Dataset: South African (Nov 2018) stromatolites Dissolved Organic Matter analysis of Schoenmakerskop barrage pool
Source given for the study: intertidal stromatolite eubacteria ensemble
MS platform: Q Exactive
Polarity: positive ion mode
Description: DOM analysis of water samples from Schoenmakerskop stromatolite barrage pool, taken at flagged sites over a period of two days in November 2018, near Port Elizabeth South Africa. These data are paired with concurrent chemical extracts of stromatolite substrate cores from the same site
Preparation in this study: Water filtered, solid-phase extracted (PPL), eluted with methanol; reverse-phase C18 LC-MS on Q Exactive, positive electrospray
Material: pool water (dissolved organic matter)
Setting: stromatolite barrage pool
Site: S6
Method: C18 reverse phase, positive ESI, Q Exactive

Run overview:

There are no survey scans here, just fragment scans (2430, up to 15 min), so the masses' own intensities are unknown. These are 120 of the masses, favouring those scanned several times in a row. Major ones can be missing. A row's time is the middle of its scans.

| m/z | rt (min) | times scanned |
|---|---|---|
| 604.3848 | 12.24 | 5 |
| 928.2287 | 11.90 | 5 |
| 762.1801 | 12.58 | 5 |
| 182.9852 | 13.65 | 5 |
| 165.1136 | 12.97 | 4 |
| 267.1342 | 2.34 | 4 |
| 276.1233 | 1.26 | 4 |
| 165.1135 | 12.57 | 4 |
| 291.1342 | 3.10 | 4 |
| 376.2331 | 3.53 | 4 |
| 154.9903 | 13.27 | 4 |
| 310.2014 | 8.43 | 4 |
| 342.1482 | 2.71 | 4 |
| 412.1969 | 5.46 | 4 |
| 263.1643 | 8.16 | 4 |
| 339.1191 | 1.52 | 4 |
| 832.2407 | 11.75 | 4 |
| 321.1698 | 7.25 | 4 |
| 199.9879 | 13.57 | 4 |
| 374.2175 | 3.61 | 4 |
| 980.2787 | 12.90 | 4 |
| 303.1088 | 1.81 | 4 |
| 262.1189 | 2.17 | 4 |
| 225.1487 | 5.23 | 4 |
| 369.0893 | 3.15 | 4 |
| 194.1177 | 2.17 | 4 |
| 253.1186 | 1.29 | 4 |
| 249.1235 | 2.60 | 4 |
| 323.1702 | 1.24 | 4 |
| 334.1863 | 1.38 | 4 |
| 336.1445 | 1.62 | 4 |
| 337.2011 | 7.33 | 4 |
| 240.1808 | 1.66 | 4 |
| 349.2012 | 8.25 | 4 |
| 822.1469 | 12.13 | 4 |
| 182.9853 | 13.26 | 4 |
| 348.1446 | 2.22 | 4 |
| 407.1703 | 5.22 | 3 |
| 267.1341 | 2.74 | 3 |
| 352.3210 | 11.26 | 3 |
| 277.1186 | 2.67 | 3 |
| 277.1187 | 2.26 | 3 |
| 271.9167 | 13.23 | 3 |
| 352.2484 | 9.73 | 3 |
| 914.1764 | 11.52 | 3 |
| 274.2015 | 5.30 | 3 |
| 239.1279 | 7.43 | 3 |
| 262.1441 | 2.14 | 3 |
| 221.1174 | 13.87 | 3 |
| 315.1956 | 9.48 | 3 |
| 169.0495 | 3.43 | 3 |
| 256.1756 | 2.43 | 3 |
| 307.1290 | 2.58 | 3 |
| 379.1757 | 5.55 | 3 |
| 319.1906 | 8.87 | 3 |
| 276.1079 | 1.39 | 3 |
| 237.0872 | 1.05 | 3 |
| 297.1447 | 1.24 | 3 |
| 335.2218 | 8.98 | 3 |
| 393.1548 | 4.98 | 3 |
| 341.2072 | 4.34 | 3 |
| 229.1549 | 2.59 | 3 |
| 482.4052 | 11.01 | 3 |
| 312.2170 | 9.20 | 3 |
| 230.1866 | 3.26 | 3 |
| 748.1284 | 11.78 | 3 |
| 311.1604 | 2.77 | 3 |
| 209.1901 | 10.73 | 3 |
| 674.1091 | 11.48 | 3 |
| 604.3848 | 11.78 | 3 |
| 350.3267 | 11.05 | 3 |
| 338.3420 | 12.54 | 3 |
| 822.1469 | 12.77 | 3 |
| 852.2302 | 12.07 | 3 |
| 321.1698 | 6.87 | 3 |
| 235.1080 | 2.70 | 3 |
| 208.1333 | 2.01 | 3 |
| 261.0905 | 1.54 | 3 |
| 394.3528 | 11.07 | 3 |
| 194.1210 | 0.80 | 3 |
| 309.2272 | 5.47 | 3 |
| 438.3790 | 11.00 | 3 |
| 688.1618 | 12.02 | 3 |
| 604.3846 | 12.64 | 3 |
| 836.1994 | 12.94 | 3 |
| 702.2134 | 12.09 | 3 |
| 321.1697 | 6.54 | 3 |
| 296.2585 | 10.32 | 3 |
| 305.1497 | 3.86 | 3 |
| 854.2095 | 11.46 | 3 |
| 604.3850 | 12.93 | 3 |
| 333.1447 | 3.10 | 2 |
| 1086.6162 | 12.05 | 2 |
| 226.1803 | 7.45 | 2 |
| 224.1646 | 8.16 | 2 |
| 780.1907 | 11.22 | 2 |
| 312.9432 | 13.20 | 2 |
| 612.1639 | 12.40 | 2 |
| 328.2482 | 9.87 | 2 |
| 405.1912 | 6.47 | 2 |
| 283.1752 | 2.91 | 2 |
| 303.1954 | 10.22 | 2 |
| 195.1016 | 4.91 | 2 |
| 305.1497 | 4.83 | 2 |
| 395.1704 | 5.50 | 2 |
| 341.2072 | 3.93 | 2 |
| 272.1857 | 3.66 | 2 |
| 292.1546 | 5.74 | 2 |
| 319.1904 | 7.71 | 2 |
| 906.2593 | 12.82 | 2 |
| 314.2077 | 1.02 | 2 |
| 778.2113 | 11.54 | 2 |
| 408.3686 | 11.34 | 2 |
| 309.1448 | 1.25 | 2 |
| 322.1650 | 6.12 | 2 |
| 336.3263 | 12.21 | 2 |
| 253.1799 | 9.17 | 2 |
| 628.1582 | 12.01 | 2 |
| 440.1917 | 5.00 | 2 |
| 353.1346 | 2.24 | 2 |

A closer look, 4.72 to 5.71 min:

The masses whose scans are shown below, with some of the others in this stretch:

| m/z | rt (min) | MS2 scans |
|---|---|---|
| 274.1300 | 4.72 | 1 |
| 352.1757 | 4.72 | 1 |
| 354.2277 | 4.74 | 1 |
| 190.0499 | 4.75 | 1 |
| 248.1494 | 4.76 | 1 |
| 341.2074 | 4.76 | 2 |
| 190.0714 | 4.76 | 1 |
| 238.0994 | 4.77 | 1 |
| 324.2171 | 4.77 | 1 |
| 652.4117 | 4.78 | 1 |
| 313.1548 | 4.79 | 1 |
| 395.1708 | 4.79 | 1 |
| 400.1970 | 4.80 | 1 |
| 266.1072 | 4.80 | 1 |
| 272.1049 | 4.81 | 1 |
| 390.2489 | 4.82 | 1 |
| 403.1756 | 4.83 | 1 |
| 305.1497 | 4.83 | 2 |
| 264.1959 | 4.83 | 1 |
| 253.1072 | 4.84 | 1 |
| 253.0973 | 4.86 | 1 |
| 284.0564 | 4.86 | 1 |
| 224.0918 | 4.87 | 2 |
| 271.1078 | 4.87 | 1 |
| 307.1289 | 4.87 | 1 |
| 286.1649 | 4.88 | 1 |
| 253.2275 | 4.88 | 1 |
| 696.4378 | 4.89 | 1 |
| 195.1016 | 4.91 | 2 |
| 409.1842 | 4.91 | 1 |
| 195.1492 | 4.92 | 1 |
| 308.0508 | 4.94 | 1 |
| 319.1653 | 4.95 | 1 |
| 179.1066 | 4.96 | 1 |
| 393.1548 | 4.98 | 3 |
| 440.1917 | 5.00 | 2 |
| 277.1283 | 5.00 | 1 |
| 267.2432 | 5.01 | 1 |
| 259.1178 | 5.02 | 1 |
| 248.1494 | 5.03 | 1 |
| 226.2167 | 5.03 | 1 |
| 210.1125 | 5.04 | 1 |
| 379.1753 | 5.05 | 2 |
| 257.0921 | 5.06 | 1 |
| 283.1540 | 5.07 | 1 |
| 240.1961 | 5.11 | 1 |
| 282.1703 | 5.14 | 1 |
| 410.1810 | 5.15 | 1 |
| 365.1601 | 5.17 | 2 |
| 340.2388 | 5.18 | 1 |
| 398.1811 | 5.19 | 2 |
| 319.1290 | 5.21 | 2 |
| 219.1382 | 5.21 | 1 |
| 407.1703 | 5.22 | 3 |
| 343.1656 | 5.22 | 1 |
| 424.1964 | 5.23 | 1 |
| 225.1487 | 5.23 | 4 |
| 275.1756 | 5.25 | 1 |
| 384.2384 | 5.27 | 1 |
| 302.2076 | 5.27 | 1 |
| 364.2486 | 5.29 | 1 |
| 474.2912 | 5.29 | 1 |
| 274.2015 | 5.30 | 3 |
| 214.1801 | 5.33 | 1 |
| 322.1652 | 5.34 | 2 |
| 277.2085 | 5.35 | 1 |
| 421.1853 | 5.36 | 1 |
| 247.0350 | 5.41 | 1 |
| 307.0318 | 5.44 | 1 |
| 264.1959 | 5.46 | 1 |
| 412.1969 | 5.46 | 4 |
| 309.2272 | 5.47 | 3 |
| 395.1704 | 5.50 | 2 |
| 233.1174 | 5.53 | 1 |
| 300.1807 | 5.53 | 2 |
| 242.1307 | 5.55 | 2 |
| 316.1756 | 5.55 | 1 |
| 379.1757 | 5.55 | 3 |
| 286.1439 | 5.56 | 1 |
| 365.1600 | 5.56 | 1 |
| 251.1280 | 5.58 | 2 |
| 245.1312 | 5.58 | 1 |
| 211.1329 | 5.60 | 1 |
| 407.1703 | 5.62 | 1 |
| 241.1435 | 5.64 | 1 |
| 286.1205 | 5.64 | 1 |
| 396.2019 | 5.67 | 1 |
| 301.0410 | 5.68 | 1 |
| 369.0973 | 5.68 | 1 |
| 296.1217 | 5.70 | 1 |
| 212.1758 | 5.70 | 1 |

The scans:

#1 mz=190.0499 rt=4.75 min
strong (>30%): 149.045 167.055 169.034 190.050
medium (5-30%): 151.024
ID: The ion is C10H8NO3+. Much of the strong signal is not assigned to this ion.

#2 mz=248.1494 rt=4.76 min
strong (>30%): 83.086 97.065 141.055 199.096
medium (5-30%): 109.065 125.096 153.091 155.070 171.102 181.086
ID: C11H22NO5+; most likely C11H18O5 as [M+NH4]+. No structure assigned.
Peak formulas, by exact mass:
- m/z 83.086 C6H11+
- m/z 97.065 C6H9O+
- m/z 109.065 C7H9O+
- m/z 125.096 C8H13O+
- m/z 153.091 C9H13O2+
- m/z 155.070 C8H11O3+
- m/z 171.102 C9H15O3+ (loss of C2H7NO2)
- m/z 181.086 C10H13O3+
- m/z 199.096 C10H15O4+

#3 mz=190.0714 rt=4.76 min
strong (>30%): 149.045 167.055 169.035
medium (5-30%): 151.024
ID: Likely siloxane background ion.

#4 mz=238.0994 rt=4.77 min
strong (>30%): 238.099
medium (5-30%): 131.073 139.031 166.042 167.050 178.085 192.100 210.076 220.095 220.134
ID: [M+H-H2O]+ of C13H18ClNO2; a weak lead is hydroxybupropion, CC(NC(C)(C)CO)C(=O)c1cccc(Cl)c1 or something close to it.

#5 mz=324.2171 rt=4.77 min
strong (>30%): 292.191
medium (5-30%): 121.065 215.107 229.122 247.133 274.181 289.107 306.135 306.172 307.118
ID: Ion formula probably C18H30NO4+.
Peak formulas, by exact mass:
- m/z 121.065 C8H9O+
- m/z 229.122 C15H17O2+
- m/z 247.133 C15H19O3+
- m/z 274.181 C17H24NO2+
- m/z 292.191 C17H26NO3+ (loss of CH4O)

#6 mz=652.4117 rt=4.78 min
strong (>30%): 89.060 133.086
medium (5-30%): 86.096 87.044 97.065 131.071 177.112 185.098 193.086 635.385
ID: Likely HO-PEG14-OH, OCCOCCOCCOCCOCCOCCOCCOCCOCCOCCOCCOCCOCCOCCO (C28H58O15, [M+NH4]+). Class: Organooxygen compounds.
Peak formulas, by exact mass:
- m/z 87.044 C4H7O2+
- m/z 89.060 C4H9O2+ (*CCOCCO)
- m/z 97.065 C6H9O+
- m/z 131.071 C6H11O3+
- m/z 133.086 C6H13O3+ (*CCOCCOCCO)
- m/z 177.112 C8H17O4+ (*CCOCCOCCOCCO)
- m/z 193.086 C11H13O3+
- m/z 635.385 C28H59O15+ (loss of NH3)
Chance of each structure for C28H58O15 [M+NH4]+:
- 82% HO-PEG14-OH, OCCOCCOCCOCCOCCOCCOCCOCCOCCOCCOCCOCCOCCOCCO
- 18% other

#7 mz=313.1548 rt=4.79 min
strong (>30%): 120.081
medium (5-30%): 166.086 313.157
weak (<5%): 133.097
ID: [M+H]+ of C18H20N2O3. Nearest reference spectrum Phe-Phe, c1cccc(CC(NC(=O)C(N)Cc2ccccc2)C(=O)O)c1; the fit is partial, so an isomer is as likely. (Organic acids and derivatives > Carboxylic acids and derivatives).
Peak formulas, by exact mass:
- m/z 120.081 C8H10N+
- m/z 166.086 C9H12NO2+
- m/z 313.157 C18H21N2O3+ (precursor)

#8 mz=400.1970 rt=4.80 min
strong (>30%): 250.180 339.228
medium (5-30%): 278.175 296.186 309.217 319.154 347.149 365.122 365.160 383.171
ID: The ion is C19H30NO8+.

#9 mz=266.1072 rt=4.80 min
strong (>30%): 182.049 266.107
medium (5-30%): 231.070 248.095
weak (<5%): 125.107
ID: Likely CSc1nc(NCC=C(C)CO)c2[nH]cnc2n1 (C11H15N5OS, [M+H]+). Class: Imidazopyrimidines.
Peak formulas, by exact mass:
- m/z 125.107 C7H13N2+
- m/z 182.049 C6H8N5S+ (*Nc1nc(SC)nc2nc[nH]c12)
- m/z 231.070 C11H11N4S+ (loss of H2O + NH3)
- m/z 266.107 C11H16N5OS+ (precursor)
Chance of each structure for C11H15N5OS [M+H]+:
- 80% CSc1nc(NCC=C(C)CO)c2[nH]cnc2n1
- 20% other

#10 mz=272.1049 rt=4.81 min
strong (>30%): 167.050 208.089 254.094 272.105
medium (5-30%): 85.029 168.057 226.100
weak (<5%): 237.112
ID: C13H19ClNO3+; most likely C13H18ClNO3 as [M+H]+. No structure assigned. Class: Carboxylic acids and derivatives.
Peak formulas, by exact mass:
- m/z 85.029 C4H5O2+
- m/z 167.050 C9H10ClN+•
- m/z 168.057 C9H11ClN+
- m/z 208.089 C12H15ClN+ (loss of CH2O2 + H2O)
- m/z 226.100 C12H17ClNO+ (loss of CH2O2)
- m/z 254.094 C13H17ClNO2+ (loss of H2O)
- m/z 272.105 C13H19ClNO3+ (precursor)
Chance of each structure for C13H18ClNO3 [M+H]+:
- 47% CCC(NC(C)C(O)c1ccc(Cl)cc1)C(=O)O
- 3% CCC(NCC(O)c1ccc(Cl)c(C)c1)C(=O)O
- 50% other

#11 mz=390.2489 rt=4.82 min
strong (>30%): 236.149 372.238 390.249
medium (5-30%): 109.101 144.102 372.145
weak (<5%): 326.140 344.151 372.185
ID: Ion formula probably C19H36NO7+.
Peak formulas, by exact mass:
- m/z 109.101 C8H13+
- m/z 144.102 C7H14NO2+
- m/z 236.149 C10H22NO5+
- m/z 372.238 C19H34NO6+ (loss of H2O)
- m/z 390.249 C19H36NO7+ (precursor)

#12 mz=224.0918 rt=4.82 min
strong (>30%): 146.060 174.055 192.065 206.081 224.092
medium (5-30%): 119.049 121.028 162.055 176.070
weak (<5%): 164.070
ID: C11H14NO4+; most likely C11H13NO4 as [M+H]+. No structure assigned.
Peak formulas, by exact mass:
- m/z 119.049 C8H7O+
- m/z 121.028 C7H5O2+
- m/z 146.060 C9H8NO+ (loss of C2H6O3)
- m/z 162.055 C9H8NO2+ (loss of C2H6O2)
- m/z 164.070 C9H10NO2+ (loss of C2H4O2)
- m/z 174.055 C10H8NO2+
- m/z 176.070 C10H10NO2+ (loss of CH4O2)
- m/z 192.065 C10H10NO3+ (loss of CH4O)
- m/z 206.081 C11H12NO3+ (loss of H2O)
- m/z 224.092 C11H14NO4+ (precursor)
Chance of each structure for C11H13NO4 [M+H]+:
- 23% COC(=O)C1=CNC2OCC3(O)C=CC1C23
- 9% COC(=O)C(CO)N=Cc1ccc(O)cc1
- 5% COC(=O)C(CO)N=Cc1ccccc1O
- 63% other

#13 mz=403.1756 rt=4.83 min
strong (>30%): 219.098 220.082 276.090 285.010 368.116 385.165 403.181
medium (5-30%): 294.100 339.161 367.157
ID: Mass differences fit H2O to 385.165.

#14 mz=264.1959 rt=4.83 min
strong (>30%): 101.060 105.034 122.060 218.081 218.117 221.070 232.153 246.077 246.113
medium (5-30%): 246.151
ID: Ion formula probably C16H26NO2+. This scan alone may not settle the call.

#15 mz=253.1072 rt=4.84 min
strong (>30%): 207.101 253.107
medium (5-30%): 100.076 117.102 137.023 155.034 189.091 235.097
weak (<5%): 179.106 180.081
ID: C13H17O5+; most likely C13H16O5 as [M+H]+. No structure assigned.
Peak formulas, by exact mass:
- m/z 137.023 C7H5O3+
- m/z 155.034 C7H7O4+ (loss of C6H10O)
- m/z 179.106 C11H15O2+ (loss of C2H2O3)
- m/z 189.091 C12H13O2+ (loss of CH2O2 + H2O)
- m/z 207.101 C12H15O3+ (loss of CH2O2)
- m/z 235.097 C13H15O4+ (loss of H2O)
- m/z 253.107 C13H17O5+ (precursor)

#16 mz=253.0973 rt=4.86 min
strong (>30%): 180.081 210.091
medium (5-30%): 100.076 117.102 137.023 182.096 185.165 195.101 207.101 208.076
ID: Tentatively Oxcarbazepine, NC(=O)N1c2ccccc2CC(=O)c2ccccc21 (C15H12N2O2, [M+H]+). Class: Benzazepines.
Peak formulas, by exact mass:
- m/z 180.081 C13H10N+ (loss of C2H3NO2)
- m/z 182.096 C13H12N+ (loss of C2HNO2)
- m/z 208.076 C14H10NO+ (loss of CH3NO)
- m/z 210.091 C14H12NO+ (loss of HNCO)
Chance of each structure for C15H12N2O2 [M+H]+:
- 57% Oxcarbazepine, NC(=O)N1c2ccccc2CC(=O)c2ccccc21
- 19% Carbamazepine-10,11-epoxide, NC(=O)N1c2ccccc2C2OC2c2ccccc21
- 24% other

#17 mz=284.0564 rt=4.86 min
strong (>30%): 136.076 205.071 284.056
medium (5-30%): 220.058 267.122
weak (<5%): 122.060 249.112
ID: Tentatively Cc1c(OCC(F)(F)F)ccnc1CS(C)(=O)=O (C10H12F3NO3S, [M+H]+). Class: Pyridines and derivatives.
Peak formulas, by exact mass:
- m/z 122.060 C7H8NO+
- m/z 136.076 C8H10NO+
- m/z 205.071 C9H10F3NO+•
- m/z 220.058 C9H9F3NO2+ (loss of CH4OS)
- m/z 284.056 C10H13F3NO3S+ (precursor)
Chance of each structure for C10H12F3NO3S [M+H]+:
- 55% Cc1c(OCC(F)(F)F)ccnc1CS(C)(=O)=O
- 8% Cc1c(OCC(F)(F)F)ccnc1CS(=O)CO
- 37% other

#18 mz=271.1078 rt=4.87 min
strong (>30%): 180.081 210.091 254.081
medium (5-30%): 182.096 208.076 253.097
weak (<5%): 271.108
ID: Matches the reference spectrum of 10,11-Dihydro-10,11-dihydroxycarbamazepine. Formula C15H14N2O3, ion [M+H]+, structure NC(=O)N1c2ccccc2C(O)C(O)c2ccccc21. (Organoheterocyclic compounds / Benzazepines).
Peak formulas, by exact mass:
- m/z 180.081 C13H10N+ (loss of C2H5NO3)
- m/z 182.096 C13H12N+ (loss of C2H3NO3)
- m/z 208.076 C14H10NO+ (loss of CH5NO2)
- m/z 210.091 C14H12NO+ (loss of CH3NO2)
- m/z 253.097 C15H13N2O2+ (loss of H2O)
- m/z 254.081 C15H12NO3+ (loss of NH3)
- m/z 271.108 C15H15N2O3+ (precursor)

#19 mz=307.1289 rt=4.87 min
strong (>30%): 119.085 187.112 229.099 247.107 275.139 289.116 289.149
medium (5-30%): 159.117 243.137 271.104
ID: C15H19N2O5+; most likely C15H18N2O5 as [M+H]+. No structure assigned.
Peak formulas, by exact mass:
- m/z 119.085 C9H11+
- m/z 159.117 C12H15+
- m/z 187.112 C13H15O+
- m/z 247.107 C13H15N2O3+ (loss of C2H4O2)

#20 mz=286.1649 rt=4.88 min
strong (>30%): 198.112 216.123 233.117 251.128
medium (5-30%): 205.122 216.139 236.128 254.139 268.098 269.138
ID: The ion is C14H24NO5+.
Peak formulas, by exact mass:
- m/z 198.112 C10H16NO3+ (loss of C4H8O2)
- m/z 205.122 C13H17O2+
- m/z 216.123 C10H18NO4+ (loss of C4H6O)
- m/z 233.117 C14H17O3+ (loss of 2 H2O + NH3)
- m/z 236.128 C13H18NO3+
- m/z 251.128 C14H19O4+ (loss of H2O + NH3)
- m/z 254.139 C13H20NO4+ (loss of CH4O)
- m/z 269.138 C14H21O5+ (loss of NH3)

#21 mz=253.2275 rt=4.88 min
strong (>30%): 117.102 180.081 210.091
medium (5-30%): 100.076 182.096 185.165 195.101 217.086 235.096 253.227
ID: Mass differences fit C5H8 to 185.165. Low-mass fragments fit 117.102 C5H13N2O+, 100.076 C5H10NO+.

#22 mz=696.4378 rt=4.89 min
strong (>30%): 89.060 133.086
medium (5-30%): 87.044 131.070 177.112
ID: Likely HO-PEG15-OH, OCCOCCOCCOCCOCCOCCOCCOCCOCCOCCOCCOCCOCCOCCOCCO (C30H62O16, [M+NH4]+). Class: Organooxygen compounds.
Peak formulas, by exact mass:
- m/z 87.044 C4H7O2+
- m/z 89.060 C4H9O2+ (*CCOCCO)
- m/z 131.070 C6H11O3+
- m/z 133.086 C6H13O3+ (*CCOCCOCCO)
- m/z 177.112 C8H17O4+ (*CCOCCOCCOCCO)
Chance of each structure for C30H62O16 [M+NH4]+:
- 89% HO-PEG15-OH, OCCOCCOCCOCCOCCOCCOCCOCCOCCOCCOCCOCCOCCOCCOCCO
- 11% other

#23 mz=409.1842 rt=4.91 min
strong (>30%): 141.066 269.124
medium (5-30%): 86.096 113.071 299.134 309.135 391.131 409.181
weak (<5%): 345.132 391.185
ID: Low-mass fragments fit 141.066 C6H9N2O2+, 113.071 C5H9N2O+, 86.096 C5H12N+.

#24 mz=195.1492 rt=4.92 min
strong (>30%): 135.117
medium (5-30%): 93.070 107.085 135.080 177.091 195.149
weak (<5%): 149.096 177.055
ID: The ion is C11H19N2O+.
Peak formulas, by exact mass:
- m/z 93.070 C7H9+
- m/z 107.085 C8H11+ (loss of C3H8N2O)
- m/z 135.080 C9H11O+ (loss of C2H8N2)
- m/z 135.117 C10H15+ (loss of CH4N2O)
- m/z 149.096 C10H13O+ (loss of CH6N2)
- m/z 195.149 C11H19N2O+ (precursor)

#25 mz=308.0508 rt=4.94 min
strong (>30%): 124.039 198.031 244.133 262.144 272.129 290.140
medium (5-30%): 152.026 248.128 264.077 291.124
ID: Tentatively Clopidogrel carboxylic acid, O=C(O)C(c1ccccc1Cl)N1CCc2sccc2C1 (C15H14ClNO2S, [M+H]+).

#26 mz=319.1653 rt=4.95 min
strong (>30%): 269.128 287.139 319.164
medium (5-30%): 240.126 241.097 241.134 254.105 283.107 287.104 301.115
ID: Ion formula probably C17H23N2O4+. This scan alone may not settle the call.
Peak formulas, by exact mass:
- m/z 240.126 C15H16N2O+•
- m/z 241.097 C14H13N2O2+
- m/z 241.134 C15H17N2O+ (loss of C2H6O3)
- m/z 269.128 C16H17N2O2+
- m/z 287.139 C16H19N2O3+ (loss of CH4O)
- m/z 319.164 C17H23N2O4+ (precursor)

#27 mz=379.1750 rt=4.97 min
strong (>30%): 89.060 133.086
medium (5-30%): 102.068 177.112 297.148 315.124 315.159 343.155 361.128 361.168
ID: Mass differences fit CH2O2 + H2O to 315.159. Low-mass fragments fit 133.086 C6H13O3+, 89.060 C4H9O2+. Possible markers: 133.086 (polyethylene glycol unit), 89.060 (polyethylene glycol unit).

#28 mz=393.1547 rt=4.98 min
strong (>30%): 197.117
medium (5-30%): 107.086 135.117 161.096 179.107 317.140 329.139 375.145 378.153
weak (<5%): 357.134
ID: C20H25O8+; most likely C20H24O8 as [M+H]+. No structure assigned.
Peak formulas, by exact mass:
- m/z 107.086 C8H11+
- m/z 135.117 C10H15+
- m/z 161.096 C11H13O+
- m/z 179.107 C11H15O2+
- m/z 197.117 C11H17O3+
- m/z 329.139 C19H21O5+ (loss of CH2O2 + H2O)
- m/z 357.134 C20H21O6+ (loss of 2 H2O)

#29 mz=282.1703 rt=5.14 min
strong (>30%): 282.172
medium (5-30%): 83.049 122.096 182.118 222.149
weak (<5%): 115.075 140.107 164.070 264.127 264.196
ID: Mass differences fit C2H4O2 to 222.149. Ranked ion formulas (unconfirmed): C15H24NO4+ 0.88. Assuming C15H24NO4+: peaks explained: 222.149 C13H20NO2+, 182.118 C10H16NO2+, 164.070 C9H10NO2+, 140.107 C8H14NO+, 122.096 C8H12N+, 115.075 C6H11O2+, 83.049 C5H7O+.

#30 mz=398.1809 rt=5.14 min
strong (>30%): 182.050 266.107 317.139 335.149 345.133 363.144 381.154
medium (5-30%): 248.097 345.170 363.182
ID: The ion is C19H28NO8+.
Peak formulas, by exact mass:
- m/z 317.139 C18H21O5+
- m/z 335.149 C18H23O6+ (loss of CH5NO2)
- m/z 345.133 C19H21O6+ (loss of 2 H2O + NH3)
- m/z 363.144 C19H23O7+ (loss of H2O + NH3)
- m/z 381.154 C19H25O8+ (loss of NH3)

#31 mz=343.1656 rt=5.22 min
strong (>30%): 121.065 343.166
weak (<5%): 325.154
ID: C19H23N2O4+; most likely C19H22N2O4 as [M+H]+. No structure assigned.
Peak formulas, by exact mass:
- m/z 121.065 C8H9O+
- m/z 325.154 C19H21N2O3+ (loss of H2O)
- m/z 343.166 C19H23N2O4+ (precursor)

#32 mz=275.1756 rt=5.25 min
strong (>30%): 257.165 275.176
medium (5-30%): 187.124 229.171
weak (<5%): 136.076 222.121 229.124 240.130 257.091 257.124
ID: Ion formula probably C16H23N2O2+. This ion alone may not settle the call.
Peak formulas, by exact mass:
- m/z 136.076 C8H10NO+
- m/z 187.124 C12H15N2+ (loss of C4H8O2)
- m/z 257.165 C16H21N2O+ (loss of H2O)
- m/z 275.176 C16H23N2O2+ (precursor)

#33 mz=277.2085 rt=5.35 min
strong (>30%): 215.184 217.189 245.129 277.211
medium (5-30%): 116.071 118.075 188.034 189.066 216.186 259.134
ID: No annotation.

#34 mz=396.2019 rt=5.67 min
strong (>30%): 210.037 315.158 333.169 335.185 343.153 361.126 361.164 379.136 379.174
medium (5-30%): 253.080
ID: C20H30NO7+; most likely C20H26O7 as [M+NH4]+. No structure assigned.
Peak formulas, by exact mass:
- m/z 333.169 C19H25O5+ (loss of CH5NO2)
- m/z 335.185 C19H27O5+ (loss of CH3NO2)
- m/z 343.153 C20H23O5+ (loss of 2 H2O + NH3)
- m/z 361.164 C20H25O6+ (loss of H2O + NH3)
- m/z 379.174 C20H27O7+ (loss of NH3)

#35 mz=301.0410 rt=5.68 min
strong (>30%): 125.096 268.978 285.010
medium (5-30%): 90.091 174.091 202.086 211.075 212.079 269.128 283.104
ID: Low-mass fragments fit 90.091 C4H12NO+.

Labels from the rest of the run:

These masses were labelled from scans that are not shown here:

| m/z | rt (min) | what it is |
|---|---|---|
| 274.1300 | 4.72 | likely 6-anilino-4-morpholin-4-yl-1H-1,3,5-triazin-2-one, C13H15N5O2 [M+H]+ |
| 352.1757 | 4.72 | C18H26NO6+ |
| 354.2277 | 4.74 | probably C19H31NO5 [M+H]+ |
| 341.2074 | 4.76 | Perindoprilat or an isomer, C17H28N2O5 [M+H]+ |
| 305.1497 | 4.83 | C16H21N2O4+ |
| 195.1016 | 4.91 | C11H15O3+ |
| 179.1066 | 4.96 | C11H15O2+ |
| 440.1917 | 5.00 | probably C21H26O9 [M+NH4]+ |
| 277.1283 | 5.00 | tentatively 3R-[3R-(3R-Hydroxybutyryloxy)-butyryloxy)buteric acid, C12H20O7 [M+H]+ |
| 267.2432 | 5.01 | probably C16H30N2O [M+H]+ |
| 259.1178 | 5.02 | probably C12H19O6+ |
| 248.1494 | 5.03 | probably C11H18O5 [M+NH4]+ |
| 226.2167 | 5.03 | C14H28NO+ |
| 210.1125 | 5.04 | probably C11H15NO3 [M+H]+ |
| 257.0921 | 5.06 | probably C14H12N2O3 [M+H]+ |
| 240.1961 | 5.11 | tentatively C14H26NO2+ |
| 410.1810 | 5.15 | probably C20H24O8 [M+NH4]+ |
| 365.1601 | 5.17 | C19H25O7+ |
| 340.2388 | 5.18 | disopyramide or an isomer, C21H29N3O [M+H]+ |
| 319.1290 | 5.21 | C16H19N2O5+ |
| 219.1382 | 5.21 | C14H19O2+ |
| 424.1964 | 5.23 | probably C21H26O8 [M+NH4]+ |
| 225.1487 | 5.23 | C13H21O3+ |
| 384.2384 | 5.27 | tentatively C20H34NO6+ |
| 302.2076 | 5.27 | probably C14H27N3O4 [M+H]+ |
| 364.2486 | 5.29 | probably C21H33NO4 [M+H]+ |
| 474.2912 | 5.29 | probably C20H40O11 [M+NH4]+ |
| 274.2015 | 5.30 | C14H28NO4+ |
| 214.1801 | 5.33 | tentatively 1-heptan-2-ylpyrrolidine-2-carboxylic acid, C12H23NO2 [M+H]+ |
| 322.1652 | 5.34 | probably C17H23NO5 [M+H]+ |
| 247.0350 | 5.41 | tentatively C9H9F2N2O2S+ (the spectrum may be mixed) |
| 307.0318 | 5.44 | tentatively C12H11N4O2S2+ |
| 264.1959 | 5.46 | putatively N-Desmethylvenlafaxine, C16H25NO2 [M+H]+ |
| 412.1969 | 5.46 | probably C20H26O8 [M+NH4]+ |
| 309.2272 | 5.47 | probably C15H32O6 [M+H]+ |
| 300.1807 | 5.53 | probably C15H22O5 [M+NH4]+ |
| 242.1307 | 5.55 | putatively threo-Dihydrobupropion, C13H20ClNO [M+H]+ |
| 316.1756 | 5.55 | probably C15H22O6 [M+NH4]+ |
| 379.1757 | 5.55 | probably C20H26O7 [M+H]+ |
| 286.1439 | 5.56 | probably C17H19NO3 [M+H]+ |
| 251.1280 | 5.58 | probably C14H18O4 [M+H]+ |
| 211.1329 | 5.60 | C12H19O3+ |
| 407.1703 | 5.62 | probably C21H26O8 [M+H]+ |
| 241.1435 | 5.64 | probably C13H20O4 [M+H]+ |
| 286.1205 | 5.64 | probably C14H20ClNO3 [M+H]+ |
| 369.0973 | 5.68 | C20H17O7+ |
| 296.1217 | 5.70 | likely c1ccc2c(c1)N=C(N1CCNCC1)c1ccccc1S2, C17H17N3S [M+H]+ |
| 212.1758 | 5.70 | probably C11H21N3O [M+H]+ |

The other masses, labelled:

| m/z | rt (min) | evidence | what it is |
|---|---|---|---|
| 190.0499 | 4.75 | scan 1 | probably C10H8NO3+ (the spectrum may be mixed) |
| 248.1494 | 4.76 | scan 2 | probably C11H18O5 [M+NH4]+ |
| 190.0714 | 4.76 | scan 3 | probably a siloxane background ion |
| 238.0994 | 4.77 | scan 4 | tentatively hydroxybupropion or an isomer, C13H18ClNO2 [M+H-H2O]+ |
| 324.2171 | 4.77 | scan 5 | tentatively C18H30NO4+ |
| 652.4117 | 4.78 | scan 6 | likely HO-PEG14-OH, C28H58O15 [M+NH4]+, usually a lab contaminant |
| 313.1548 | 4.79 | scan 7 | tentatively Phe-Phe or an isomer, C18H20N2O3 [M+H]+ |
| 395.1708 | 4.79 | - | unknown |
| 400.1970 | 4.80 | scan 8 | probably C19H30NO8+ |
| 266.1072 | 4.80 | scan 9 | likely CSc1nc(NCC=C(C)CO)c2[nH]cnc2n1, C11H15N5OS [M+H]+ |
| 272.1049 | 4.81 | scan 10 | probably C13H18ClNO3 [M+H]+ |
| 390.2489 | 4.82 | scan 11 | tentatively C19H36NO7+ |
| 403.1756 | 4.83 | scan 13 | unknown |
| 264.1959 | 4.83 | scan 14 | tentatively C16H26NO2+ |
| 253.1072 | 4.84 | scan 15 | probably C13H16O5 [M+H]+ |
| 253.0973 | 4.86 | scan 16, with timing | tentatively Oxcarbazepine, C15H12N2O2 [M+H]+, though it may just be [M+H-H2O]+ of the molecule that gives 271.1078 (putatively 10,11-Dihydro-10,11-dihydroxycarbamazepine) |
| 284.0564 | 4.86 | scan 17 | tentatively Cc1c(OCC(F)(F)F)ccnc1CS(C)(=O)=O, C10H12F3NO3S [M+H]+ |
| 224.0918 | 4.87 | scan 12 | probably C11H13NO4 [M+H]+ |
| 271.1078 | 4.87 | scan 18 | putatively 10,11-Dihydro-10,11-dihydroxycarbamazepine, C15H14N2O3 [M+H]+ |
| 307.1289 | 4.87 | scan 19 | probably C15H18N2O5 [M+H]+ |
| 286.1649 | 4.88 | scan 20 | C14H24NO5+ |
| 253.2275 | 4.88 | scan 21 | unknown |
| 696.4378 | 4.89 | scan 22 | likely HO-PEG15-OH, C30H62O16 [M+NH4]+, usually a lab contaminant |
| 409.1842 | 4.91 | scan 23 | unknown |
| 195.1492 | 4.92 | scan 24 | C11H19N2O+ |
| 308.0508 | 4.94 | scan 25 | tentatively Clopidogrel carboxylic acid, C15H14ClNO2S [M+H]+ |
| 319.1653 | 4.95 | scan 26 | tentatively C17H23N2O4+ |
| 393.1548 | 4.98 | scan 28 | probably C20H24O8 [M+H]+ |
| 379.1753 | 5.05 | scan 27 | unknown |
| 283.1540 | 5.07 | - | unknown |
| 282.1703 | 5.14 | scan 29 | unknown |
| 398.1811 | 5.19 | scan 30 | C19H28NO8+ |
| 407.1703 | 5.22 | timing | probably [M+H]+ of the molecule that gives 424.1964 (C21H26O8) |
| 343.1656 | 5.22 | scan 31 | probably C19H22N2O4 [M+H]+ |
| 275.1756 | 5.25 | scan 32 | tentatively C16H23N2O2+ |
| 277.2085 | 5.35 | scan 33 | unknown |
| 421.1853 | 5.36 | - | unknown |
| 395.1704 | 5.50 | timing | probably [M+H]+ of the molecule that gives 412.1969 (C20H26O8) |
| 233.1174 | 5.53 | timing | probably [M+H-H2O]+ of the molecule that gives 251.1280 (C14H18O4) |
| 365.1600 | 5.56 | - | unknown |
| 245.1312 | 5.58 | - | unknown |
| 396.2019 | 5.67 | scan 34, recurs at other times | probably C20H26O7 [M+NH4]+ (perhaps background, or a peak's tail) |
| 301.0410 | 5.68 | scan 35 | unknown |

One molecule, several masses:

- At 5.23 min, 2 masses probably come from one molecule, C21H26O8: 424.1964 [M+NH4]+ and 407.1703 [M+H]+.
- At 5.46 min, 2 masses probably come from one molecule, C20H26O8: 412.1969 [M+NH4]+ and 395.1704 [M+H]+.
- At 5.58 min, 2 masses probably come from one molecule, C14H18O4: 251.1280 [M+H]+ and 233.1174 [M+H-H2O]+.